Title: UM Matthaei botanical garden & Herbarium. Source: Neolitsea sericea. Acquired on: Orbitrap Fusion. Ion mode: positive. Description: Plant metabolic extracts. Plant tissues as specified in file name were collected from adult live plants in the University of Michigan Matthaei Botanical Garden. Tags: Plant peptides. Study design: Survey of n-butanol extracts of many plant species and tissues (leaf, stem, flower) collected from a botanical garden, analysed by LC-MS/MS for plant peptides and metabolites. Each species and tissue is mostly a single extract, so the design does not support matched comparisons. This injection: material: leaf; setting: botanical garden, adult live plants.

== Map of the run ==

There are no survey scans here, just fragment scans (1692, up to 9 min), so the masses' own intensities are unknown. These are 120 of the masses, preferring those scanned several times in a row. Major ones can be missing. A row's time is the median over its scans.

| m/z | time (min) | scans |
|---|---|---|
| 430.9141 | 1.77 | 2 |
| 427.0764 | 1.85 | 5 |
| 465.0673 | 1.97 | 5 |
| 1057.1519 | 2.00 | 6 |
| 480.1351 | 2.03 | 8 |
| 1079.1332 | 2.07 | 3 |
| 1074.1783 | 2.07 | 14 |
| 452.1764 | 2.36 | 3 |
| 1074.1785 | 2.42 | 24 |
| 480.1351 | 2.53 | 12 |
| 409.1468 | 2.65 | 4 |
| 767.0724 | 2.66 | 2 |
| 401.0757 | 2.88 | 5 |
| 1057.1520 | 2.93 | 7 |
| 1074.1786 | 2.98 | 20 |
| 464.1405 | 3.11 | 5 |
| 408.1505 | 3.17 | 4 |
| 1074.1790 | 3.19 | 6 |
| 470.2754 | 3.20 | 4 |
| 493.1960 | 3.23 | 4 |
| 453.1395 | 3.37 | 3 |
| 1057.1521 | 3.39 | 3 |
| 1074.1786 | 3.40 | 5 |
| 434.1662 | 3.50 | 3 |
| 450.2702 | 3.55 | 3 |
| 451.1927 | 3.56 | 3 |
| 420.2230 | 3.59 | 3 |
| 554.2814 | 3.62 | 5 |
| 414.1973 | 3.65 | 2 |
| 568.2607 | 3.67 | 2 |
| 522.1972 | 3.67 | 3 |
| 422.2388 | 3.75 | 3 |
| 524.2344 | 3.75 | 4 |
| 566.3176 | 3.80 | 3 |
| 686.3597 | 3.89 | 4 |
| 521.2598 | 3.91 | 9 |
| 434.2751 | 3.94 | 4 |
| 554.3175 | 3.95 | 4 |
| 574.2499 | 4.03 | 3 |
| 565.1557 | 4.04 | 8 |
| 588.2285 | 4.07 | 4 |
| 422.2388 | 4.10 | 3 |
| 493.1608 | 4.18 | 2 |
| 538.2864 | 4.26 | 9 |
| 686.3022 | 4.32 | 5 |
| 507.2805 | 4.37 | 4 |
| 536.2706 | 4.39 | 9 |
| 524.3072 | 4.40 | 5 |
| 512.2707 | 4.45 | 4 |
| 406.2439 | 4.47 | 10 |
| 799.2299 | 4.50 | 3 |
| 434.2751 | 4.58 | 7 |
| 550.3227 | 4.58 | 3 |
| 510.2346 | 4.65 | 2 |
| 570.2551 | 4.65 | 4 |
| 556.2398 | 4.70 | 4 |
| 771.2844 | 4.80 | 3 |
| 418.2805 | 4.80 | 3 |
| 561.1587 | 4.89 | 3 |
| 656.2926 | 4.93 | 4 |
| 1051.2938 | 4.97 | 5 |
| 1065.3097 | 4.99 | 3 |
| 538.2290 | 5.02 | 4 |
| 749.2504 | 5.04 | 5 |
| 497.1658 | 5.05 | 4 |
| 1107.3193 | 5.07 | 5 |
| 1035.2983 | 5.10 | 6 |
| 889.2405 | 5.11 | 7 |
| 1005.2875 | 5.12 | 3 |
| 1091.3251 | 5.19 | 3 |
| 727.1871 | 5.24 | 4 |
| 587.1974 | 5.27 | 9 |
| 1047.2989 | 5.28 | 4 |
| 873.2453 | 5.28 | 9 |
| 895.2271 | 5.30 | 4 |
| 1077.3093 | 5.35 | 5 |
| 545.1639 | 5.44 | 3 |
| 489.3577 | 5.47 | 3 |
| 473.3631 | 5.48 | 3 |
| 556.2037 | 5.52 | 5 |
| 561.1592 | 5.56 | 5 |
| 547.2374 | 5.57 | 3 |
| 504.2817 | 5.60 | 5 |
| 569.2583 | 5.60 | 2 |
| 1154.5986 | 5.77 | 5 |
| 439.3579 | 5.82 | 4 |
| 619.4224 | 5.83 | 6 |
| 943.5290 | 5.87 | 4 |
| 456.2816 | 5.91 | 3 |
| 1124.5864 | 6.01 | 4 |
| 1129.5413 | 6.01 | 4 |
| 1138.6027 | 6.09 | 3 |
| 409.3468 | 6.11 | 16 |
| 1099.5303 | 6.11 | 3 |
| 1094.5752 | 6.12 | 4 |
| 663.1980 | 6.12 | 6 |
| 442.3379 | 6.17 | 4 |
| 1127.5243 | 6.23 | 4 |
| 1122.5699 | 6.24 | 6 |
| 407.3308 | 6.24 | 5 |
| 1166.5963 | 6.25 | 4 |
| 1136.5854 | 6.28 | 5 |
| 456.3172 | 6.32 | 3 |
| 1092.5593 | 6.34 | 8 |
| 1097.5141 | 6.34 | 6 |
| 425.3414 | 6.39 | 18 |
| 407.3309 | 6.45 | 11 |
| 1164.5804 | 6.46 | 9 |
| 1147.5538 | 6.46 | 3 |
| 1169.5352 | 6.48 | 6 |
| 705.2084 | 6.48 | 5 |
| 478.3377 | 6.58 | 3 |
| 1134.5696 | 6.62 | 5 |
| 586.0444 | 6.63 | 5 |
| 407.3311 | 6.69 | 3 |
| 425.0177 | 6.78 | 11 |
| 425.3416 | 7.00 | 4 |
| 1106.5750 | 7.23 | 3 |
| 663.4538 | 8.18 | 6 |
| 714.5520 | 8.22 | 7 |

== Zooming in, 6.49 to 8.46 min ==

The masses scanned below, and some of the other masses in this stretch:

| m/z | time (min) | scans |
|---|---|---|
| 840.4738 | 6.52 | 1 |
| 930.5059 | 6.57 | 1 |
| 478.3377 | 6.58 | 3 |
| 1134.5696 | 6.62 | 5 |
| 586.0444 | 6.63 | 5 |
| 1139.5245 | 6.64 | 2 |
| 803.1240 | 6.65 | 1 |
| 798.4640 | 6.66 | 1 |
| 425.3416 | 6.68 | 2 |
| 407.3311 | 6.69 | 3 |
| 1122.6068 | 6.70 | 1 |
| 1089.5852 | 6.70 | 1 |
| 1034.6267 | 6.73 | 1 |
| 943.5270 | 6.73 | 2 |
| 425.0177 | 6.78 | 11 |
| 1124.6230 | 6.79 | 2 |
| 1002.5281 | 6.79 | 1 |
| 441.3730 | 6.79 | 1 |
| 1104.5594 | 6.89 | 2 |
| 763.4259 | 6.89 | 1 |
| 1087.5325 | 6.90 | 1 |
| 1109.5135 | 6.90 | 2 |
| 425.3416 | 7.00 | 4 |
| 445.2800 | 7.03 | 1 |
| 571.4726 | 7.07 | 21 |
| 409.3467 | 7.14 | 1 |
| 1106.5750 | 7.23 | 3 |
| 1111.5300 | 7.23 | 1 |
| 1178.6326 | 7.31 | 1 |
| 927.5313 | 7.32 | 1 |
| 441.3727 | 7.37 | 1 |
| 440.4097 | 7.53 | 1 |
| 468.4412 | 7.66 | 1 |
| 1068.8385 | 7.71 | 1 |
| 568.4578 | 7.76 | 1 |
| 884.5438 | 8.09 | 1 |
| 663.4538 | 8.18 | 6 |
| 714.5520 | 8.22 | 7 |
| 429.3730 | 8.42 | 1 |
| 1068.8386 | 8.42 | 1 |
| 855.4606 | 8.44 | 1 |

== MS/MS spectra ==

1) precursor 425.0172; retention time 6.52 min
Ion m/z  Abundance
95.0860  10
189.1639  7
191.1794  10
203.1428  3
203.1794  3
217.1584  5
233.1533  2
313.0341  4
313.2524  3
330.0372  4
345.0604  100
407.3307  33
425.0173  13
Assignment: Losses from the precursor: SO3 to 345.0604. Small ions: 95.0860 C7H11+. Formula: undetermined. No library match.

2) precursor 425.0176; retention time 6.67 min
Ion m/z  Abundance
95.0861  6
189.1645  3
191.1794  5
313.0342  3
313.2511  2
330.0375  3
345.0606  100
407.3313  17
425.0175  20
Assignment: C17H13O11S+; most likely C17H12O11S as [M+H]+. No structure assigned.
Candidates for C17H12O11S [M+H]+, with the chance of each: COc1cc2c(=O)oc3c(OC)c(OS(=O)(=O)O)cc4c(=O)oc(c1OC)c2c34: 10%; none of these: 90%
Peak assignments: 425.0175 = C17H13O11S+ (precursor); 345.0606 = C17H13O8+

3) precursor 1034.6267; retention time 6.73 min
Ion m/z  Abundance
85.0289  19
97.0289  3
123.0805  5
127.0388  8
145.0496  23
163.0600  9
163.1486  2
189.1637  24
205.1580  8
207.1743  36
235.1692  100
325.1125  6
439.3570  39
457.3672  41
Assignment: Small ions: 163.0600 C6H11O5+, 145.0496 C6H9O4+, 127.0388 C6H7O3+, 85.0289 C4H5O2+. Formula: undetermined. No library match.

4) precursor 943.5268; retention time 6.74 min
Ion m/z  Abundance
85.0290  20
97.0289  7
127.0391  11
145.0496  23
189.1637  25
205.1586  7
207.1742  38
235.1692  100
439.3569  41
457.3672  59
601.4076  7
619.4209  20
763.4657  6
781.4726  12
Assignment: C48H79O18+; most likely C48H78O18 as [M+H]+. No structure assigned. Class: Prenol lipids.
Peak assignments: 781.4726 = C42H69O13+; 763.4657 = C42H67O12+; 619.4209 = C36H59O8+; 457.3672 = C30H49O3+; 439.3569 = C30H47O2+; 235.1692 = C15H23O2+; 207.1742 = C14H23O+; 205.1586 = C14H21O+; 189.1637 = C14H21+; 145.0496 = C6H9O4+; 127.0391 = C6H7O3+; 97.0289 = C5H5O2+; 85.0290 = C4H5O2+

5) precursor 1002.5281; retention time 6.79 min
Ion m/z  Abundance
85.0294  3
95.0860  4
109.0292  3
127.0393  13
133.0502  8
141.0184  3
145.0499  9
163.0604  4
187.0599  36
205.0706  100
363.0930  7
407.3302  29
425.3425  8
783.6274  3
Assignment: C49H80NO20+; most likely C49H76O20 as [M+NH4]+. No structure assigned.
Peak assignments: 425.3425 = C29H45O2+; 407.3302 = C29H43O+; 363.0930 = C14H19O11+; 205.0706 = C8H13O6+; 187.0599 = C8H11O5+; 163.0604 = C6H11O5+; 145.0499 = C6H9O4+; 133.0502 = C5H9O4+; 127.0393 = C6H7O3+

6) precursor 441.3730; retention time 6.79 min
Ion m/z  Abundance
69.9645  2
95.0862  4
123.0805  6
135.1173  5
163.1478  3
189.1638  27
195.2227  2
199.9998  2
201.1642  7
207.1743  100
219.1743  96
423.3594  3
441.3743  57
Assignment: Ion formula C30H49O2+; adduct and structure open.
Peak assignments: 441.3743 = C30H49O2+ (precursor); 219.1743 = C15H23O+; 207.1743 = C14H23O+; 201.1642 = C15H21+; 189.1638 = C14H21+; 135.1173 = C10H15+; 123.0805 = C8H11O+

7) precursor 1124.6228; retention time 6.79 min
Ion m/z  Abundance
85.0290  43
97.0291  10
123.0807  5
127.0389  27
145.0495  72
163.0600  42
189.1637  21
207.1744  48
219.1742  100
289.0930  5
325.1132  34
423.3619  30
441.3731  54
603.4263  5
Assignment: C54H94NO23+; most likely C54H90O23 as [M+NH4]+. No structure assigned.
Peak assignments: 441.3731 = C30H49O2+; 423.3619 = C30H47O+; 325.1132 = C12H21O10+; 219.1742 = C15H23O+; 207.1744 = C14H23O+; 189.1637 = C14H21+; 163.0600 = C6H11O5+; 145.0495 = C6H9O4+; 127.0389 = C6H7O3+; 123.0807 = C8H11O+; 97.0291 = C5H5O2+; 85.0290 = C4H5O2+

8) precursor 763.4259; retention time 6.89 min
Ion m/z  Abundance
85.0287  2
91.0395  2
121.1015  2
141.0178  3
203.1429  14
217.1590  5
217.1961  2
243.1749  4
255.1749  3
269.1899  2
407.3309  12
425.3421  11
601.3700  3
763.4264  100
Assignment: Ion formula probably C41H63O13+.
Peak assignments: 763.4264 = C41H63O13+ (precursor); 425.3421 = C29H45O2+; 407.3309 = C29H43O+; 269.1899 = C19H25O+; 255.1749 = C18H23O+; 243.1749 = C17H23O+; 217.1961 = C16H25+; 217.1590 = C15H21O+; 203.1429 = C14H19O+; 141.0178 = C6H5O4+; 121.1015 = C9H13+; 91.0395 = C3H7O3+; 85.0287 = C4H5O2+

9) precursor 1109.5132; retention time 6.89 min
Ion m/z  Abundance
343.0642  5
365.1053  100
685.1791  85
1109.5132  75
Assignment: Tentatively CC1(C)CCC2=C(C1)C1=CCC3C4(C)CCC(OC5OC(C(=O)O)C(O)C(OC6OC(CO)C(O)C(O)C6OC6OC(CO)C(O)C(O)C6O)C5OC5OC(CO)C(O)C(O)C5O)C(C)(C)C4CCC3(C)C1(C)CC2=O or a related isomer (C53H82O23, [M+Na]+). This ion alone may not settle the call.
Peak assignments: 1109.5132 = C53H82NaO23+ (precursor); 685.1791 = C24H38NaO21+; 365.1053 = C12H22NaO11+; 343.0642 = C12H16NaO10+

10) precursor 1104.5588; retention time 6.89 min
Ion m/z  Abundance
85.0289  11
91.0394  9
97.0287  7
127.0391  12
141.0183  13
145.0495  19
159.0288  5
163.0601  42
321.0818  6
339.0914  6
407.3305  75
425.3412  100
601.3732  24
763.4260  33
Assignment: Elutes with scan 9, and the two masses fit one molecule, C53H82O23, as [M+Na]+ there and [M+NH4]+ here. Tentatively CC1(C)CCC2=C(C1)C1=CCC3C4(C)CCC(OC5OC(C(=O)O)C(O)C(OC6OC(CO)C(O)C(O)C6OC6OC(CO)C(O)C(O)C6O)C5OC5OC(CO)C(O)C(O)C5O)C(C)(C)C4CCC3(C)C1(C)CC2=O or a related isomer (C53H82O23, [M+NH4]+).
Candidates for C53H82O23 [M+NH4]+, with the chance of each: CC1(C)CCC2=C(C1)C1=CCC3C4(C)CCC(OC5OC(C(=O)O)C(O)C(OC6OC(CO)C(O)C(O)C6OC6OC(CO)C(O)C(O)C6O)C5OC5OC(CO)C(O)C(O)C5O)C(C)(C)C4CCC3(C)C1(C)CC2=O: 21%; none of these: 79%
Peak assignments: 763.4260 = C41H63O13+; 425.3412 = C29H45O2+; 407.3305 = C29H43O+; 339.0914 = C12H19O11+; 321.0818 = C12H17O10+; 163.0601 = C6H11O5+; 159.0288 = C6H7O5+; 145.0495 = C6H9O4+; 141.0183 = C6H5O4+; 127.0391 = C6H7O3+; 97.0287 = C5H5O2+; 91.0394 = C3H7O3+; 85.0289 = C4H5O2+

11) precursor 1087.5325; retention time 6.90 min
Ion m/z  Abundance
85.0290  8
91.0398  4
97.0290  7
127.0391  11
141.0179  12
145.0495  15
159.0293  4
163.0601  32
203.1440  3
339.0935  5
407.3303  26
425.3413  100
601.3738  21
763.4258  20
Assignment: Elutes with scan 9, and together they fit one molecule, C53H82O23, as [M+Na]+ there and [M+H]+ here. Tentatively CC1(C)CCC2=C(C1)C1=CCC3C4(C)CCC(OC5OC(C(=O)O)C(O)C(OC6OC(CO)C(O)C(O)C6OC6OC(CO)C(O)C(O)C6O)C5OC5OC(CO)C(O)C(O)C5O)C(C)(C)C4CCC3(C)C1(C)CC2=O or a related isomer (C53H82O23, [M+H]+). Class: Prenol lipids.
Candidates, with the chance of each: CC1(C)CCC2=C(C1)C1=CCC3C4(C)CCC(OC5OC(C(=O)O)C(O)C(OC6OC(CO)C(O)C(O)C6OC6OC(CO)C(O)C(O)C6O)C5OC5OC(CO)C(O)C(O)C5O)C(C)(C)C4CCC3(C)C1(C)CC2=O as [M+H]+: 21%; Camellidin II, CC1(C)CCC2C(=O)CC3(C)C(=CCC4C5(C)CCC(OC6OC(C(=O)O)C(O)C(OC7OC(CO)C(O)C(O)C7OC7OC(CO)C(O)C(O)C7O)C6OC6OC(CO)C(O)C(O)C6O)C(C)(C)C5CCC43C)C2(O)C1 as [M+H-H2O]+: 7%; Camellioside a, CC1(C)CCC2(O)C(=O)CC3(C)C(=CCC4C5(C)CCC(OC6OC(C(=O)O)C(O)C(OC7OC(CO)C(O)C(O)C7OC7OC(CO)C(O)C(O)C7O)C6OC6OC(CO)C(O)C(O)C6O)C(C)(C)C5CCC43C)C2C1 as [M+H-H2O]+: 3%; none of these: 69%
Peak assignments: 763.4258 = C41H63O13+; 601.3738 = C35H53O8+; 425.3413 = C29H45O2+; 407.3303 = C29H43O+; 339.0935 = C12H19O11+; 163.0601 = C6H11O5+; 159.0293 = C6H7O5+; 145.0495 = C6H9O4+; 141.0179 = C6H5O4+; 127.0391 = C6H7O3+; 97.0290 = C5H5O2+; 85.0290 = C4H5O2+

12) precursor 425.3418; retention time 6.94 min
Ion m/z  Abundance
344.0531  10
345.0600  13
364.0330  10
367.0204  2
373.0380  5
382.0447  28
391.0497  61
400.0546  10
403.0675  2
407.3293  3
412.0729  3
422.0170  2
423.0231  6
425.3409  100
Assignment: Ion formula C29H45O2+; adduct and structure open. This scan alone may not settle the call. Some main peaks are unassigned, so the spectrum may be mixed.

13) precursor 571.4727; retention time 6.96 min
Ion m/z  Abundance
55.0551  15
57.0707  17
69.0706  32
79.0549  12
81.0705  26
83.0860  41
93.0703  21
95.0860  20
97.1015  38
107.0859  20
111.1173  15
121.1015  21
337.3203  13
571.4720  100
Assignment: Ion formula probably C37H63O4+.
Peak assignments: 571.4720 = C37H63O4+ (precursor); 121.1015 = C9H13+; 111.1173 = C8H15+; 107.0859 = C8H11+; 97.1015 = C7H13+; 95.0860 = C7H11+; 93.0703 = C7H9+; 83.0860 = C6H11+; 81.0705 = C6H9+; 79.0549 = C6H7+; 69.0706 = C5H9+; 57.0707 = C4H9+; 55.0551 = C4H7+

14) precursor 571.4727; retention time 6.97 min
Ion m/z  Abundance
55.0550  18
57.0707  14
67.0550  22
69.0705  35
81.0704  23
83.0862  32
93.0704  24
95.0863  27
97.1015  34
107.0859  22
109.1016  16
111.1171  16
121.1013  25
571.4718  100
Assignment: Ion formula probably C37H63O4+.
Peak assignments: 571.4718 = C37H63O4+ (precursor); 121.1013 = C9H13+; 111.1171 = C8H15+; 109.1016 = C8H13+; 107.0859 = C8H11+; 97.1015 = C7H13+; 95.0863 = C7H11+; 93.0704 = C7H9+; 83.0862 = C6H11+; 81.0704 = C6H9+; 69.0705 = C5H9+; 67.0550 = C5H7+; 57.0707 = C4H9+; 55.0550 = C4H7+

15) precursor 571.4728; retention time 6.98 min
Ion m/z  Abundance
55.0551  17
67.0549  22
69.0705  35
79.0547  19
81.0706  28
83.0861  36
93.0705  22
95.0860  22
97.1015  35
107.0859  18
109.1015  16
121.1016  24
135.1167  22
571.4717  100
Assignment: Ion formula probably C37H63O4+.
Peak assignments: 571.4717 = C37H63O4+ (precursor); 135.1167 = C10H15+; 121.1016 = C9H13+; 109.1015 = C8H13+; 107.0859 = C8H11+; 97.1015 = C7H13+; 95.0860 = C7H11+; 93.0705 = C7H9+; 83.0861 = C6H11+; 81.0706 = C6H9+; 79.0547 = C6H7+; 69.0705 = C5H9+; 67.0549 = C5H7+; 55.0551 = C4H7+

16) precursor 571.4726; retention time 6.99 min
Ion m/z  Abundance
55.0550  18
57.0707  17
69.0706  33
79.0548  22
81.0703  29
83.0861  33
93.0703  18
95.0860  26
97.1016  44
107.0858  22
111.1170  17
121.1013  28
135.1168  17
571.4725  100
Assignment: Ion formula probably C37H63O4+.
Peak assignments: 571.4725 = C37H63O4+ (precursor); 135.1168 = C10H15+; 121.1013 = C9H13+; 111.1170 = C8H15+; 107.0858 = C8H11+; 97.1016 = C7H13+; 95.0860 = C7H11+; 93.0703 = C7H9+; 83.0861 = C6H11+; 81.0703 = C6H9+; 79.0548 = C6H7+; 69.0706 = C5H9+; 57.0707 = C4H9+; 55.0550 = C4H7+

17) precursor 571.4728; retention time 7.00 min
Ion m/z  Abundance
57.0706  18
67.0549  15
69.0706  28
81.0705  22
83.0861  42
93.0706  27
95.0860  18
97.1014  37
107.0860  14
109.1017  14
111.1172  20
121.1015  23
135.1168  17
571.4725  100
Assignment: Ion formula probably C37H63O4+.
Peak assignments: 571.4725 = C37H63O4+ (precursor); 135.1168 = C10H15+; 121.1015 = C9H13+; 111.1172 = C8H15+; 109.1017 = C8H13+; 107.0860 = C8H11+; 97.1014 = C7H13+; 95.0860 = C7H11+; 93.0706 = C7H9+; 83.0861 = C6H11+; 81.0705 = C6H9+; 69.0706 = C5H9+; 67.0549 = C5H7+; 57.0706 = C4H9+

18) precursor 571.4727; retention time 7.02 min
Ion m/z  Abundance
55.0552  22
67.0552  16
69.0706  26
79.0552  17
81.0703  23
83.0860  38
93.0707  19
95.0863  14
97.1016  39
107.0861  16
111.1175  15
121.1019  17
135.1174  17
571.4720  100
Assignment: Ion formula probably C37H63O4+.
Peak assignments: 571.4720 = C37H63O4+ (precursor); 135.1174 = C10H15+; 121.1019 = C9H13+; 111.1175 = C8H15+; 107.0861 = C8H11+; 97.1016 = C7H13+; 95.0863 = C7H11+; 93.0707 = C7H9+; 83.0860 = C6H11+; 81.0703 = C6H9+; 79.0552 = C6H7+; 69.0706 = C5H9+; 67.0552 = C5H7+; 55.0552 = C4H7+

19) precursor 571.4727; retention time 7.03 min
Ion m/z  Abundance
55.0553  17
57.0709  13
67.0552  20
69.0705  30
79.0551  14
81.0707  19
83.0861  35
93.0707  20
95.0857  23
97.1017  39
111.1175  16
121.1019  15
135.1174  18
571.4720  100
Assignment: Ion formula probably C37H63O4+.
Peak assignments: 571.4720 = C37H63O4+ (precursor); 135.1174 = C10H15+; 121.1019 = C9H13+; 111.1175 = C8H15+; 97.1017 = C7H13+; 95.0857 = C7H11+; 93.0707 = C7H9+; 83.0861 = C6H11+; 81.0707 = C6H9+; 79.0551 = C6H7+; 69.0705 = C5H9+; 67.0552 = C5H7+; 57.0709 = C4H9+; 55.0553 = C4H7+

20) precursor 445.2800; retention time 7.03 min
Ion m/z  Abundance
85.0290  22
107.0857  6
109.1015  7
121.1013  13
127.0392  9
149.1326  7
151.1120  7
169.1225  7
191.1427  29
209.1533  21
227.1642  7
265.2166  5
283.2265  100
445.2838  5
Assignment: Ion formula probably C23H41O8+.
Peak assignments: 445.2838 = C23H41O8+ (precursor); 283.2265 = C17H31O3+; 265.2166 = C17H29O2+; 227.1642 = C13H23O3+; 209.1533 = C13H21O2+; 191.1427 = C13H19O+; 169.1225 = C10H17O2+; 151.1120 = C10H15O+; 149.1326 = C11H17+; 127.0392 = C6H7O3+; 121.1013 = C9H13+; 109.1015 = C8H13+; 107.0857 = C8H11+; 85.0290 = C4H5O2+

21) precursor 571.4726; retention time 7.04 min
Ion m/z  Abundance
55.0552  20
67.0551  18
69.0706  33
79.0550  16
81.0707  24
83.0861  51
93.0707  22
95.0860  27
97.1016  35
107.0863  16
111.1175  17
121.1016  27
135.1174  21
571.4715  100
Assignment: Ion formula probably C37H63O4+.
Peak assignments: 571.4715 = C37H63O4+ (precursor); 135.1174 = C10H15+; 121.1016 = C9H13+; 111.1175 = C8H15+; 107.0863 = C8H11+; 97.1016 = C7H13+; 95.0860 = C7H11+; 93.0707 = C7H9+; 83.0861 = C6H11+; 81.0707 = C6H9+; 79.0550 = C6H7+; 69.0706 = C5H9+; 67.0551 = C5H7+; 55.0552 = C4H7+

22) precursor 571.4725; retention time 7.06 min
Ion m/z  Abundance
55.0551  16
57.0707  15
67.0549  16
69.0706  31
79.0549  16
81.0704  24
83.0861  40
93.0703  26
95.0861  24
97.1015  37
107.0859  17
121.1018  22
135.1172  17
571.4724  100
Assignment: Ion formula probably C37H63O4+.
Peak assignments: 571.4724 = C37H63O4+ (precursor); 135.1172 = C10H15+; 121.1018 = C9H13+; 107.0859 = C8H11+; 97.1015 = C7H13+; 95.0861 = C7H11+; 93.0703 = C7H9+; 83.0861 = C6H11+; 81.0704 = C6H9+; 79.0549 = C6H7+; 69.0706 = C5H9+; 67.0549 = C5H7+; 57.0707 = C4H9+; 55.0551 = C4H7+

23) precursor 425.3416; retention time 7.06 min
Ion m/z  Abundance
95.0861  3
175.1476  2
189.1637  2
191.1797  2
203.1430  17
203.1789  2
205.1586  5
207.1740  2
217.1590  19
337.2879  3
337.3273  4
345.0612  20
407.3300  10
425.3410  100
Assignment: C29H45O2+; most likely C29H44O2 as [M+H]+. No structure assigned.
Candidates for C29H44O2 [M+H]+, with the chance of each: CC1(C)CCC2=C(C1)C1=CCC3C4(C)CCC(O)C(C)(C)C4CCC3(C)C1(C)CC2=O: 38%; CC1CC(=O)C2=C(C3=CCC4C5(C)CCC(O)C(C)(C)C5CCC4(C)C3(C)CC2)C1C: 8%; none of these: 54%
Peak assignments: 425.3410 = C29H45O2+ (precursor); 407.3300 = C29H43O+; 217.1590 = C15H21O+; 207.1740 = C14H23O+; 205.1586 = C14H21O+; 203.1789 = C15H23+; 203.1430 = C14H19O+; 191.1797 = C14H23+; 189.1637 = C14H21+; 175.1476 = C13H19+; 95.0861 = C7H11+

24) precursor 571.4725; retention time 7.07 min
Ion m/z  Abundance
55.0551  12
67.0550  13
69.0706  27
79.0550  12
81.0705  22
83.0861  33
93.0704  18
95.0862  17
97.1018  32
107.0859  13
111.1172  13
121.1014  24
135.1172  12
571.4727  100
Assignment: Ion formula probably C37H63O4+.
Peak assignments: 571.4727 = C37H63O4+ (precursor); 135.1172 = C10H15+; 121.1014 = C9H13+; 111.1172 = C8H15+; 107.0859 = C8H11+; 97.1018 = C7H13+; 95.0862 = C7H11+; 93.0704 = C7H9+; 83.0861 = C6H11+; 81.0705 = C6H9+; 79.0550 = C6H7+; 69.0706 = C5H9+; 67.0550 = C5H7+; 55.0551 = C4H7+

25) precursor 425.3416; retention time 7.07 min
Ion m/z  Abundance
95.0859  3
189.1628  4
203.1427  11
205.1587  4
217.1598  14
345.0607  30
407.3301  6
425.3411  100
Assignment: Ion formula C29H45O2+; adduct and structure open. May be an in-source fragment.
Peak assignments: 425.3411 = C29H45O2+ (precursor); 407.3301 = C29H43O+; 217.1598 = C15H21O+; 205.1587 = C14H21O+; 203.1427 = C14H19O+; 95.0859 = C7H11+

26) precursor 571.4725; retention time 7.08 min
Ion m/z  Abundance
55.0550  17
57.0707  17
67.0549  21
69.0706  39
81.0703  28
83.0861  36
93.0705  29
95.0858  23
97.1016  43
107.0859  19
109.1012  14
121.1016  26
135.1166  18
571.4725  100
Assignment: Ion formula probably C37H63O4+.
Peak assignments: 571.4725 = C37H63O4+ (precursor); 135.1166 = C10H15+; 121.1016 = C9H13+; 109.1012 = C8H13+; 107.0859 = C8H11+; 97.1016 = C7H13+; 95.0858 = C7H11+; 93.0705 = C7H9+; 83.0861 = C6H11+; 81.0703 = C6H9+; 69.0706 = C5H9+; 67.0549 = C5H7+; 57.0707 = C4H9+; 55.0550 = C4H7+

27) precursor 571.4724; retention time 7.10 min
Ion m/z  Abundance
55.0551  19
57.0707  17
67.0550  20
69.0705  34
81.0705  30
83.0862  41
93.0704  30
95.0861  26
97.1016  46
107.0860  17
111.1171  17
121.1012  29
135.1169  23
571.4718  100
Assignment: Ion formula probably C37H63O4+.
Peak assignments: 571.4718 = C37H63O4+ (precursor); 135.1169 = C10H15+; 121.1012 = C9H13+; 111.1171 = C8H15+; 107.0860 = C8H11+; 97.1016 = C7H13+; 95.0861 = C7H11+; 93.0704 = C7H9+; 83.0862 = C6H11+; 81.0705 = C6H9+; 69.0705 = C5H9+; 67.0550 = C5H7+; 57.0707 = C4H9+; 55.0551 = C4H7+

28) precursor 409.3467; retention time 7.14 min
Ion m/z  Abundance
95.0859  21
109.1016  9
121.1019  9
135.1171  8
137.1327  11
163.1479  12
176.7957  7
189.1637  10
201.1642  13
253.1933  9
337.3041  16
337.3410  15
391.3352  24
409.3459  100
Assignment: Ion formula C29H45O+; adduct and structure open.
Peak assignments: 409.3459 = C29H45O+ (precursor); 391.3352 = C29H43+; 201.1642 = C15H21+; 189.1637 = C14H21+; 163.1479 = C12H19+; 137.1327 = C10H17+; 135.1171 = C10H15+; 121.1019 = C9H13+; 109.1016 = C8H13+; 95.0859 = C7H11+

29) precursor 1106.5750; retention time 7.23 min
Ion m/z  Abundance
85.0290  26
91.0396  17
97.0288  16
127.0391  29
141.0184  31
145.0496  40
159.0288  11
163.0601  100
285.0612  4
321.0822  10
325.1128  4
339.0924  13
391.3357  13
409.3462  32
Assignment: C53H88NO23+; most likely C53H84O23 as [M+NH4]+. No structure assigned. Class: Prenol lipids.
Candidates for C53H84O23 [M+NH4]+, with the chance of each: Pseudo-ginsenoside-RI3, CC1(C)CCC2(C(=O)OC3OCC(O)C(O)C3O)CCC3(C)C(=CCC4C5(C)CCC(OC6OC(COC7OC(C(=O)O)C(O)C(O)C7OC7OC(CO)C(O)C(O)C7O)C(O)C(O)C6O)C(C)(C)C5CCC43C)C2C1: 7%; Stipuleanoside r2, CC1(C)CCC2(C(=O)OC3OC(CO)C(O)C(O)C3O)CCC3(C)C(=CCC4C5(C)CCC(OC6OC(C(=O)O)C(OC7OC(CO)C(O)C7O)C(OC7OC(CO)C(O)C(O)C7O)C6O)C(C)(C)C5CCC43C)C2C1: 3%; none of these: 90%
Peak assignments: 409.3462 = C29H45O+; 391.3357 = C29H43+; 339.0924 = C12H19O11+; 325.1128 = C12H21O10+; 321.0822 = C12H17O10+; 163.0601 = C6H11O5+; 159.0288 = C6H7O5+; 145.0496 = C6H9O4+; 141.0184 = C6H5O4+; 127.0391 = C6H7O3+; 97.0288 = C5H5O2+; 91.0396 = C3H7O3+; 85.0290 = C4H5O2+

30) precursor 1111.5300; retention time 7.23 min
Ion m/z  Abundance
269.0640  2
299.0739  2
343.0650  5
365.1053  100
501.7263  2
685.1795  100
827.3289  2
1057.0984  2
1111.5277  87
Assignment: Comes out with scan 29, and the two masses fit one molecule, C53H84O23, as [M+NH4]+ there and [M+Na]+ here. That would make the ion C53H84NaO23+.
Candidates for C53H84O23 [M+Na]+, with the chance of each: Kalopanax-Saponin F, CC1(C)CCC2(C(=O)OC3OC(CO)C(O)C(O)C3O)CCC3(C)C(=CCC4C5(C)CCC(OC6OC(C(=O)O)C(O)C(OC7OC(CO)C(O)C(O)C7O)C6OC6OCC(O)C(O)C6O)C(C)(C)C5CCC43C)C2C1: 6%; Stipuleanoside r2, CC1(C)CCC2(C(=O)OC3OC(CO)C(O)C(O)C3O)CCC3(C)C(=CCC4C5(C)CCC(OC6OC(C(=O)O)C(OC7OC(CO)C(O)C7O)C(OC7OC(CO)C(O)C(O)C7O)C6O)C(C)(C)C5CCC43C)C2C1: 5%; CC1(C)CCC2(C(=O)OC3OC(CO)C(O)C(O)C3O)CCC3(C)C(=CCC4C5(C)CCC(OC6OC(C(=O)O)C(O)C(OC7OCC(O)C(O)C7O)C6OC6OC(CO)C(O)C(O)C6O)C(C)(C)C5CCC43C)C2C1: 4%; none of these: 85%
Peak assignments: 1111.5277 = C53H84NaO23+ (precursor); 685.1795 = C24H38NaO21+; 365.1053 = C12H22NaO11+

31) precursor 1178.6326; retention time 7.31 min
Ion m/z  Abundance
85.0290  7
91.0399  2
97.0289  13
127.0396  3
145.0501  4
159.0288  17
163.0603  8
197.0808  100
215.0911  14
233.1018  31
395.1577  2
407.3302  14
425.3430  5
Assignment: Tentatively CC1OC(OC2C(OC(=O)C34CCC(C)(C)CC3C3=CCC5C6(C)CCC(OC7OC(CO)C(O)C(O)C7O)C(C)(C)C6CCC5(C)C3(C)CC4)OCC(O)C2O)C(O)C(O)C1OC1OCC(O)C(OC2OCC(O)C(O)C2O)C1O or a related isomer (C57H92O24, [M+NH4]+). Class: Prenol lipids.
Peak assignments: 425.3430 = C29H45O2+; 407.3302 = C29H43O+; 233.1018 = C10H17O6+; 215.0911 = C10H15O5+; 197.0808 = C10H13O4+; 163.0603 = C6H11O5+; 159.0288 = C6H7O5+; 97.0289 = C5H5O2+; 85.0290 = C4H5O2+

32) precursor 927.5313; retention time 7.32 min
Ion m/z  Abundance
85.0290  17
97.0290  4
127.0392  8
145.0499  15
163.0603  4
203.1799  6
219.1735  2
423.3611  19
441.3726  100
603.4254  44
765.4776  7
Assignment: C48H79O17+; most likely C48H78O17 as [M+H]+. No structure assigned. Class: Prenol lipids.
Peak assignments: 765.4776 = C42H69O12+; 603.4254 = C36H59O7+; 441.3726 = C30H49O2+; 203.1799 = C15H23+; 163.0603 = C6H11O5+; 145.0499 = C6H9O4+; 127.0392 = C6H7O3+; 97.0290 = C5H5O2+; 85.0290 = C4H5O2+

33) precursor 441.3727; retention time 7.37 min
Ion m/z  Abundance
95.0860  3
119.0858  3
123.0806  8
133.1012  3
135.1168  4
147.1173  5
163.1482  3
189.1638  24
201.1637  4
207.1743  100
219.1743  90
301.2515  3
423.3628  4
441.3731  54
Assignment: Ion formula C30H49O2+; adduct and structure open.
Peak assignments: 441.3731 = C30H49O2+ (precursor); 219.1743 = C15H23O+; 207.1743 = C14H23O+; 201.1637 = C15H21+; 189.1638 = C14H21+; 147.1173 = C11H15+; 123.0806 = C8H11O+

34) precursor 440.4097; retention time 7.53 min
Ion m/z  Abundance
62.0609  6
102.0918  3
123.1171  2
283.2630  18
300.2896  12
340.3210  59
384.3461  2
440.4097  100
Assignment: C27H54NO3+; most likely C27H53NO3 as [M+H]+. No structure assigned. Class: Fatty Acyls.
Candidates for C27H53NO3 [M+H]+, with the chance of each: CCCCCCCCCCCCCCCC(=O)OCCN1C(C)(C)CC(O)CC1(C)C (in silico): 20%; none of these: 80%
Peak assignments: 440.4097 = C27H54NO3+ (precursor); 340.3210 = C21H42NO2+; 300.2896 = C18H38NO2+; 283.2630 = C18H35O2+; 102.0918 = C5H12NO+; 62.0609 = C2H8NO+

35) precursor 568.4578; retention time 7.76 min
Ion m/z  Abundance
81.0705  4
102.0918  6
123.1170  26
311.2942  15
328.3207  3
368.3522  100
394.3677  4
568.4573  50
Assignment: Ion formula C33H62NO6+; adduct and structure open. Class: Fatty Acyls.
Peak assignments: 568.4573 = C33H62NO6+ (precursor); 394.3677 = C25H48NO2+; 368.3522 = C23H46NO2+; 311.2942 = C20H39O2+; 123.1170 = C9H15+; 102.0918 = C5H12NO+; 81.0705 = C6H9+

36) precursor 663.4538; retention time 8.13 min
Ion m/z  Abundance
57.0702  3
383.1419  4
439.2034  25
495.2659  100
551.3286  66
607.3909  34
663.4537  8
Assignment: Level 2: Tris(2,4-di-tert-butylphenyl)phosphate | C42H63O4P | [M+H]+ | CC(C)(C)c1ccc(OP(=O)(Oc2ccc(C(C)(C)C)cc2C(C)(C)C)Oc2ccc(C(C)(C)C)cc2C(C)(C)C)c(C(C)(C)C)c1 Isomers are not excluded. Compound class: Organic acids and derivatives > Organic phosphoric acids and derivatives.
Peak assignments: 663.4537 = C42H64O4P+ (precursor); 607.3909 = C38H56O4P+; 551.3286 = C34H48O4P+; 495.2659 = C30H40O4P+; 439.2034 = C26H32O4P+; 383.1419 = C22H24O4P+

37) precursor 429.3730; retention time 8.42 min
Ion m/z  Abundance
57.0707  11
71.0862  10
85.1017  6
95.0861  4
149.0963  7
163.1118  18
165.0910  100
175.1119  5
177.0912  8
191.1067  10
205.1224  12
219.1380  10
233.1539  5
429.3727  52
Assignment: Ion formula C29H49O2+; adduct and structure open.
Peak assignments: 429.3727 = C29H49O2+ (precursor); 233.1539 = C15H21O2+; 219.1380 = C14H19O2+; 205.1224 = C13H17O2+; 191.1067 = C12H15O2+; 177.0912 = C11H13O2+; 175.1119 = C12H15O+; 165.0910 = C10H13O2+; 163.1118 = C11H15O+; 149.0963 = C10H13O+; 85.1017 = C6H13+; 71.0862 = C5H11+; 57.0707 = C4H9+

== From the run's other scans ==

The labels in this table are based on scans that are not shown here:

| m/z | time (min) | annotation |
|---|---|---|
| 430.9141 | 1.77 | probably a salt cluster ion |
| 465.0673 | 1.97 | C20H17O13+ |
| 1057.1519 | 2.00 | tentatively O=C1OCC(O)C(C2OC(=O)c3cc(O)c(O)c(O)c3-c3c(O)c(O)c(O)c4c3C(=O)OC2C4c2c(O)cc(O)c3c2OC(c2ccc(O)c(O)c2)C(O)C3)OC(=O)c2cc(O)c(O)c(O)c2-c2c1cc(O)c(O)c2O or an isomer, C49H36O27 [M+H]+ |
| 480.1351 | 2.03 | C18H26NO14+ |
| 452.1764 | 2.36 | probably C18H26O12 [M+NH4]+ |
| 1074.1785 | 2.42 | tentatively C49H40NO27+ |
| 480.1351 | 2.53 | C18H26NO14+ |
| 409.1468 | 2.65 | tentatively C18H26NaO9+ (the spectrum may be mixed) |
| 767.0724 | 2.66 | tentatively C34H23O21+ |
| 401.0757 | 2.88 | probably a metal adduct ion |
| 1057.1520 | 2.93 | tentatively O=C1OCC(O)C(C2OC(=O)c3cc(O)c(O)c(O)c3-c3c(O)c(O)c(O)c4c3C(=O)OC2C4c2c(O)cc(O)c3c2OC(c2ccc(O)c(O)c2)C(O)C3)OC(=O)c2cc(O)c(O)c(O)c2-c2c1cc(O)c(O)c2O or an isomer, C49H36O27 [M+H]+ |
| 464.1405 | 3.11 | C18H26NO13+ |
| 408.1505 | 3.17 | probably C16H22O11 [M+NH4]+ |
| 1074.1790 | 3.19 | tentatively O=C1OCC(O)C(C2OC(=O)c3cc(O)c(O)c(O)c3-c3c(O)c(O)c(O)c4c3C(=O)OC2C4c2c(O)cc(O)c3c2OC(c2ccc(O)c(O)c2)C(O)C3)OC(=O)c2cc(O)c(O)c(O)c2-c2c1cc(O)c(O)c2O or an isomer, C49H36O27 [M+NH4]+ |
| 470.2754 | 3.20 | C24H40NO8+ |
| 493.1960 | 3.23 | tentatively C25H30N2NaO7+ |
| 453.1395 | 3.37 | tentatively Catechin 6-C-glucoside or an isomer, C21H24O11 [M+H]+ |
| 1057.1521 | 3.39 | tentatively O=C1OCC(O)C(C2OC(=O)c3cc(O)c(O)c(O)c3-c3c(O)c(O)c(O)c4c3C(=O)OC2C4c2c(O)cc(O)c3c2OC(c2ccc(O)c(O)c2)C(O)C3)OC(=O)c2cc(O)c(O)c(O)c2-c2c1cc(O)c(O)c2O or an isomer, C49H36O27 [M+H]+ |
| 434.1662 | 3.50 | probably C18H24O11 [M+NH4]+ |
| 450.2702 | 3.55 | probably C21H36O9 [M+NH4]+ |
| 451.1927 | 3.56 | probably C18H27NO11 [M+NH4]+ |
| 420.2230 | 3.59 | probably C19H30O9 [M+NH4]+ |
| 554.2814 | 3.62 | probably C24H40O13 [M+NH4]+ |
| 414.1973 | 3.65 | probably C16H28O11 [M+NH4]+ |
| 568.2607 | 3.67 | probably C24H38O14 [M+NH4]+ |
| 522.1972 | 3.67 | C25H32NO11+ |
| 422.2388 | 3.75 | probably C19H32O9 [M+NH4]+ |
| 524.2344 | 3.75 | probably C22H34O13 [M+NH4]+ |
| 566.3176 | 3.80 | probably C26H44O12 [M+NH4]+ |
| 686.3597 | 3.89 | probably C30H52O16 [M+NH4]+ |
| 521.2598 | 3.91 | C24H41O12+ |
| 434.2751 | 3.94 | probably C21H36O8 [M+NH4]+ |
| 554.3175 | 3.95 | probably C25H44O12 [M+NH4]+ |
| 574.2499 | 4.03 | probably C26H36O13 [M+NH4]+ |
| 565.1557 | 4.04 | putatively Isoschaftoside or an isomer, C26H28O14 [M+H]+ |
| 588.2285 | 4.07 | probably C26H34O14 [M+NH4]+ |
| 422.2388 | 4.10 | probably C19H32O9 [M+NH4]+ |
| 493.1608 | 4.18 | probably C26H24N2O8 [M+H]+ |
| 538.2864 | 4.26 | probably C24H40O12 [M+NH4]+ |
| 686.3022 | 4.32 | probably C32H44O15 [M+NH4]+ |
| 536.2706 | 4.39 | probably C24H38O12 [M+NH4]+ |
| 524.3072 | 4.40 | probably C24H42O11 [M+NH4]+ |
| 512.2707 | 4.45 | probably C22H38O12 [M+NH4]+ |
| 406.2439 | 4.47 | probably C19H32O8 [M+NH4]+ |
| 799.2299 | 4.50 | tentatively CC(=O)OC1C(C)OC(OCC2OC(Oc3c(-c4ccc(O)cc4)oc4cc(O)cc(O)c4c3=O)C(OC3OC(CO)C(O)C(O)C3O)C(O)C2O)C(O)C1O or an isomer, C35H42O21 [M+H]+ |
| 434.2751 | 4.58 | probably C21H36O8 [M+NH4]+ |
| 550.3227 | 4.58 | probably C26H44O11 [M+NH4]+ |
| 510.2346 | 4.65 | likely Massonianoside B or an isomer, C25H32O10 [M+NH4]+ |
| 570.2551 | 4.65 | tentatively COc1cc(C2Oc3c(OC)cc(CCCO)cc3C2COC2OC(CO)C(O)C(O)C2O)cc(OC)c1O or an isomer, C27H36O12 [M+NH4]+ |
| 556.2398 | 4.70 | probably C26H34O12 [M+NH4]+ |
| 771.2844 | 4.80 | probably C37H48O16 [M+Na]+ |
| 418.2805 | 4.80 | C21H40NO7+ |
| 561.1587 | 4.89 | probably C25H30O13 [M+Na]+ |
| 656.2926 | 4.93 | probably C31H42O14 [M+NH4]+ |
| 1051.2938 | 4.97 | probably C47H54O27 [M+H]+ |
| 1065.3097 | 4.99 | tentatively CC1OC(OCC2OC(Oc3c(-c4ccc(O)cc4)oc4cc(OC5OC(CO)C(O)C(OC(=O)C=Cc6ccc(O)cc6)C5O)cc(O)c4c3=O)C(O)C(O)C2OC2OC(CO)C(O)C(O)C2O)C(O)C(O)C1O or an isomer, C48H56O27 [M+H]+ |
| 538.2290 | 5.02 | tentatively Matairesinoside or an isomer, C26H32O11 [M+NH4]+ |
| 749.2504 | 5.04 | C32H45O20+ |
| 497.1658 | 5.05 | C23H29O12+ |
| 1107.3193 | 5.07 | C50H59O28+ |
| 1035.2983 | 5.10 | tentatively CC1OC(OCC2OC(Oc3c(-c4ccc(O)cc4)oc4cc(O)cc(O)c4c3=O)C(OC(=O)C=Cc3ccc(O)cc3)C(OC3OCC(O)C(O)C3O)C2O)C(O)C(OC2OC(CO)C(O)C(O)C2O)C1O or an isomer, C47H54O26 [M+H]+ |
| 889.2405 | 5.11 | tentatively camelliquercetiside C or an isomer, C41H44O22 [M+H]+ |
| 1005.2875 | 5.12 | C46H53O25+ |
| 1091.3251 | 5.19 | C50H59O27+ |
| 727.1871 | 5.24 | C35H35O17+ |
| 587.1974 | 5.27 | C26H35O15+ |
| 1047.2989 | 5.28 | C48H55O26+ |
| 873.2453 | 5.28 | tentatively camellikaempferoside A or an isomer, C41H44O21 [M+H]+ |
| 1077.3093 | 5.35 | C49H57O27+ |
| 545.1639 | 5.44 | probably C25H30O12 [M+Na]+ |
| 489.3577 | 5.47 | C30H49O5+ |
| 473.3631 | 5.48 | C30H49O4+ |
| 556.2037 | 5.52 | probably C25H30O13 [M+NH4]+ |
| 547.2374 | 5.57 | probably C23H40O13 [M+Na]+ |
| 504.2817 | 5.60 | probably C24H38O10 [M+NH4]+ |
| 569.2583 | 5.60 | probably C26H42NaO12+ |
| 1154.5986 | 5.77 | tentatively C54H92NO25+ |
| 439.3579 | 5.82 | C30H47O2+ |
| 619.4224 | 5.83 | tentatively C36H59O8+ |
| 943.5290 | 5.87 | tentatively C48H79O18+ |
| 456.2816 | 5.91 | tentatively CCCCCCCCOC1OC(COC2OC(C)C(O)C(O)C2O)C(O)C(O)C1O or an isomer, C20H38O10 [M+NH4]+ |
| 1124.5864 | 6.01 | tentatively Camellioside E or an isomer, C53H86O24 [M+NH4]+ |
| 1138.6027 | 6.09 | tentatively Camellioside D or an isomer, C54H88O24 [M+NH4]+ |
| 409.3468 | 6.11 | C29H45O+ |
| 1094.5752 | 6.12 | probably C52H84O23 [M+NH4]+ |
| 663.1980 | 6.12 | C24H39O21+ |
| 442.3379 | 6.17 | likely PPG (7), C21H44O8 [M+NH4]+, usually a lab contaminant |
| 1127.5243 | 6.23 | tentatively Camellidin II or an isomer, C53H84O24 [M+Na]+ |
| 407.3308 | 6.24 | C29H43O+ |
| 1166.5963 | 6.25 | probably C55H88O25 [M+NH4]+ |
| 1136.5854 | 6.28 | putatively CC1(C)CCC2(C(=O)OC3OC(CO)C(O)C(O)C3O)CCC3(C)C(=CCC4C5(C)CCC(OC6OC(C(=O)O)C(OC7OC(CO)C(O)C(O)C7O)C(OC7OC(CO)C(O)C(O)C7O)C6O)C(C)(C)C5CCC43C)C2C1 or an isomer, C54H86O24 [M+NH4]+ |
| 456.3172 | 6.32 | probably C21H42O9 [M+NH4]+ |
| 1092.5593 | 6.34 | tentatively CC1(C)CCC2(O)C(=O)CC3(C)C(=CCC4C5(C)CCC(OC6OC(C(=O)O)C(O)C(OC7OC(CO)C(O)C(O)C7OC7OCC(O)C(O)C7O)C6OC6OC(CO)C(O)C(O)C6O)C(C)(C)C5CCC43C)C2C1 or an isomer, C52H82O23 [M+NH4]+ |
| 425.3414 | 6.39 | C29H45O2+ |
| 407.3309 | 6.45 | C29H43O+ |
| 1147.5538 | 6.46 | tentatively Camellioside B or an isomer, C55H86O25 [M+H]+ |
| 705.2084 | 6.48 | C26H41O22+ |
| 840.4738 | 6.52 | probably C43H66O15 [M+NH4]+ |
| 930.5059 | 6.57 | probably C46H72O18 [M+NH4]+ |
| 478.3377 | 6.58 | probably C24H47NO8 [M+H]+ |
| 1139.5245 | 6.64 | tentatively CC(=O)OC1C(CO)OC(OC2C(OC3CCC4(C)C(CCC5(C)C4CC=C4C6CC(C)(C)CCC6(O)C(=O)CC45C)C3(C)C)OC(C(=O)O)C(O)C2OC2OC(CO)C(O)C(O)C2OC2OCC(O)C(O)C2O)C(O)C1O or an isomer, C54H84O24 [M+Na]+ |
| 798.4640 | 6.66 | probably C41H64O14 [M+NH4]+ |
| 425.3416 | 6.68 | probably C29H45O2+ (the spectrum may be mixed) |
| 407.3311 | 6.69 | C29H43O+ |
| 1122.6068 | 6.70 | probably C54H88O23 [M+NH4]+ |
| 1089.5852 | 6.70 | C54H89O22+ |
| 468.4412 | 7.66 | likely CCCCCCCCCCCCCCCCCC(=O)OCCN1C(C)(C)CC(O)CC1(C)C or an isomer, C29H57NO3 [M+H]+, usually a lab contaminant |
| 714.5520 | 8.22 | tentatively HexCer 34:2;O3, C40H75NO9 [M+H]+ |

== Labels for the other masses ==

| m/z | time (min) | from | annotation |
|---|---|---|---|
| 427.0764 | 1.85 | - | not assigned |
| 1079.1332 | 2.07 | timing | probably [M+Na]+ of the molecule that gives 1057.1519 (C49H36O27) |
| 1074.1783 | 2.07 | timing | probably [M+NH4]+ of the molecule that gives 1057.1519 (C49H36O27) |
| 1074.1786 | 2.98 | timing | probably [M+NH4]+ of the molecule that gives 1057.1520 (C49H36O27) |
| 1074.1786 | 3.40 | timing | probably [M+NH4]+ of the molecule that gives 1057.1521 (C49H36O27) |
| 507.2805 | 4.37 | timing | probably [M+H]+ of the molecule that gives 524.3072 (C24H42O11) |
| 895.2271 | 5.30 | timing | probably [M+Na]+ of the molecule that gives 873.2453 (tentatively camellikaempferoside A or an isomer) |
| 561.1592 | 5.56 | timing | probably [M+Na]+ of the molecule that gives 556.2037 (C25H30O13) |
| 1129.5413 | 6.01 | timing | probably [M+Na]+ of the molecule that gives 1124.5864 (tentatively Camellioside E or an isomer) |
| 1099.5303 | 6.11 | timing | probably [M+Na]+ of the molecule that gives 1094.5752 (C52H84O23) |
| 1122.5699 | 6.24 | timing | probably [M+NH4]+ of the molecule that gives 1127.5243 (tentatively Camellidin II or an isomer) |
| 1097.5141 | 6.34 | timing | probably [M+Na]+ of the molecule that gives 1092.5593 (C52H82O23) |
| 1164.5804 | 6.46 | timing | probably [M+NH4]+ of the molecule that gives 1147.5538 (tentatively Camellioside B or an isomer) |
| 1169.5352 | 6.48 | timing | probably [M+Na]+ of the molecule that gives 1147.5538 (tentatively Camellioside B or an isomer) |
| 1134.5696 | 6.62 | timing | probably [M+NH4]+ of the molecule that gives 1139.5245 (C54H84O24) |
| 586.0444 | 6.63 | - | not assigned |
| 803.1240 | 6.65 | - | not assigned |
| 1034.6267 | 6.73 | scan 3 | not assigned |
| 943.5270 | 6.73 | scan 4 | probably C48H78O18 [M+H]+ |
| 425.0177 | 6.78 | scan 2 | probably C17H12O11S [M+H]+ |
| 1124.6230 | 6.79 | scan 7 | probably C54H90O23 [M+NH4]+ |
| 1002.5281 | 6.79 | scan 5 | probably C49H76O20 [M+NH4]+ |
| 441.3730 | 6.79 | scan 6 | C30H49O2+ |
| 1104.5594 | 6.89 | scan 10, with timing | probably [M+NH4]+ of the molecule that gives 1087.5325 (C53H82O23) |
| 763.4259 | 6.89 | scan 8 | tentatively C41H63O13+ |
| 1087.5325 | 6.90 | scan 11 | tentatively CC1(C)CCC2=C(C1)C1=CCC3C4(C)CCC(OC5OC(C(=O)O)C(O)C(OC6OC(CO)C(O)C(O)C6OC6OC(CO)C(O)C(O)C6O)C5OC5OC(CO)C(O)C(O)C5O)C(C)(C)C4CCC3(C)C1(C)CC2=O or an isomer, C53H82O23 [M+H]+ |
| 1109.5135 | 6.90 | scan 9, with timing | probably [M+Na]+ of the molecule that gives 1087.5325 (C53H82O23) |
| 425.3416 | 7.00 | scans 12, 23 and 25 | probably C29H44O2 [M+H]+ |
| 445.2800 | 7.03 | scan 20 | tentatively C23H41O8+ |
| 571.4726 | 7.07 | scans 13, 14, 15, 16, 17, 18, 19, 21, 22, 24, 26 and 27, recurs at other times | tentatively C37H63O4+ (perhaps background, or a peak's tail) |
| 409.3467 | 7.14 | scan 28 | C29H45O+ |
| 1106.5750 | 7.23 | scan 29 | probably C53H84O23 [M+NH4]+ |
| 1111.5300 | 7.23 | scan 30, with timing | probably [M+Na]+ of the molecule that gives 1106.5750 (C53H84O23) |
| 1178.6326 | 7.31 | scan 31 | tentatively CC1OC(OC2C(OC(=O)C34CCC(C)(C)CC3C3=CCC5C6(C)CCC(OC7OC(CO)C(O)C(O)C7O)C(C)(C)C6CCC5(C)C3(C)CC4)OCC(O)C2O)C(O)C(O)C1OC1OCC(O)C(OC2OCC(O)C(O)C2O)C1O or an isomer, C57H92O24 [M+NH4]+ |
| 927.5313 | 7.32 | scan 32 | probably C48H78O17 [M+H]+ |
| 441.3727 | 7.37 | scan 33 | C30H49O2+ |
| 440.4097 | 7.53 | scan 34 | probably C27H53NO3 [M+H]+ |
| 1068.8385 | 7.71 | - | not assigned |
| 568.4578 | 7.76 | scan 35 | C33H62NO6+ |
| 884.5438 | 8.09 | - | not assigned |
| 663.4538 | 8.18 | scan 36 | putatively Tris(2,4-di-tert-butylphenyl)phosphate, C42H63O4P [M+H]+, usually a lab contaminant |
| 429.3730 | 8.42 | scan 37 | C29H49O2+ |
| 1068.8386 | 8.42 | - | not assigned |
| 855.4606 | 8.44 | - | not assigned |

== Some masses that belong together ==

- At 2.00 min, 3 masses probably come from one molecule, tentatively O=C1OCC(O)C(C2OC(=O)c3cc(O)c(O)c(O)c3-c3c(O)c(O)c(O)c4c3C(=O)OC2C4c2c(O)cc(O)c3c2OC(c2ccc(O)c(O)c2)C(O)C3)OC(=O)c2cc(O)c(O)c(O)c2-c2c1cc(O)c(O)c2O or an isomer (C49H36O27): 1057.1519 [M+H]+, 1079.1332 [M+Na]+ and 1074.1783 [M+NH4]+.
- At 2.93 min, 2 masses probably come from one molecule, tentatively O=C1OCC(O)C(C2OC(=O)c3cc(O)c(O)c(O)c3-c3c(O)c(O)c(O)c4c3C(=O)OC2C4c2c(O)cc(O)c3c2OC(c2ccc(O)c(O)c2)C(O)C3)OC(=O)c2cc(O)c(O)c(O)c2-c2c1cc(O)c(O)c2O or an isomer (C49H36O27): 1057.1520 [M+H]+ and 1074.1786 [M+NH4]+.
- At 3.39 min, 2 masses probably come from one molecule, tentatively O=C1OCC(O)C(C2OC(=O)c3cc(O)c(O)c(O)c3-c3c(O)c(O)c(O)c4c3C(=O)OC2C4c2c(O)cc(O)c3c2OC(c2ccc(O)c(O)c2)C(O)C3)OC(=O)c2cc(O)c(O)c(O)c2-c2c1cc(O)c(O)c2O or an isomer (C49H36O27): 1057.1521 [M+H]+ and 1074.1786 [M+NH4]+.
- At 4.40 min, 2 masses probably come from one molecule, C24H42O11: 524.3072 [M+NH4]+ and 507.2805 [M+H]+.
- At 5.28 min, 2 masses probably come from one molecule, tentatively camellikaempferoside A or an isomer (C41H44O21): 873.2453 [M+H]+ and 895.2271 [M+Na]+.
- At 5.52 min, 2 masses probably come from one molecule, C25H30O13: 556.2037 [M+NH4]+ and 561.1592 [M+Na]+.
- At 6.01 min, 2 masses probably come from one molecule, tentatively Camellioside E or an isomer (C53H86O24): 1124.5864 [M+NH4]+ and 1129.5413 [M+Na]+.
- At 6.12 min, 2 masses probably come from one molecule, C52H84O23: 1094.5752 [M+NH4]+ and 1099.5303 [M+Na]+.
- At 6.23 min, 2 masses probably come from one molecule, tentatively Camellidin II or an isomer (C53H84O24): 1127.5243 [M+Na]+ and 1122.5699 [M+NH4]+.
- At 6.34 min, 2 masses probably come from one molecule, tentatively CC1(C)CCC2(O)C(=O)CC3(C)C(=CCC4C5(C)CCC(OC6OC(C(=O)O)C(O)C(OC7OC(CO)C(O)C(O)C7OC7OCC(O)C(O)C7O)C6OC6OC(CO)C(O)C(O)C6O)C(C)(C)C5CCC43C)C2C1 or an isomer (C52H82O23): 1092.5593 [M+NH4]+ and 1097.5141 [M+Na]+.
- At 6.46 min, 3 masses probably come from one molecule, tentatively Camellioside B or an isomer (C55H86O25): 1147.5538 [M+H]+, 1169.5352 [M+Na]+ and 1164.5804 [M+NH4]+.
- At 6.64 min, 2 masses probably come from one molecule, tentatively CC(=O)OC1C(CO)OC(OC2C(OC3CCC4(C)C(CCC5(C)C4CC=C4C6CC(C)(C)CCC6(O)C(=O)CC45C)C3(C)C)OC(C(=O)O)C(O)C2OC2OC(CO)C(O)C(O)C2OC2OCC(O)C(O)C2O)C(O)C1O or an isomer (C54H84O24): 1139.5245 [M+Na]+ and 1134.5696 [M+NH4]+.
- At 6.90 min, 3 masses probably come from one molecule, tentatively CC1(C)CCC2=C(C1)C1=CCC3C4(C)CCC(OC5OC(C(=O)O)C(O)C(OC6OC(CO)C(O)C(O)C6OC6OC(CO)C(O)C(O)C6O)C5OC5OC(CO)C(O)C(O)C5O)C(C)(C)C4CCC3(C)C1(C)CC2=O or an isomer (C53H82O23): 1087.5325 [M+H]+, 1109.5135 [M+Na]+ and 1104.5594 [M+NH4]+.
- At 7.23 min, 2 masses probably come from one molecule, C53H84O23: 1106.5750 [M+NH4]+ and 1111.5300 [M+Na]+.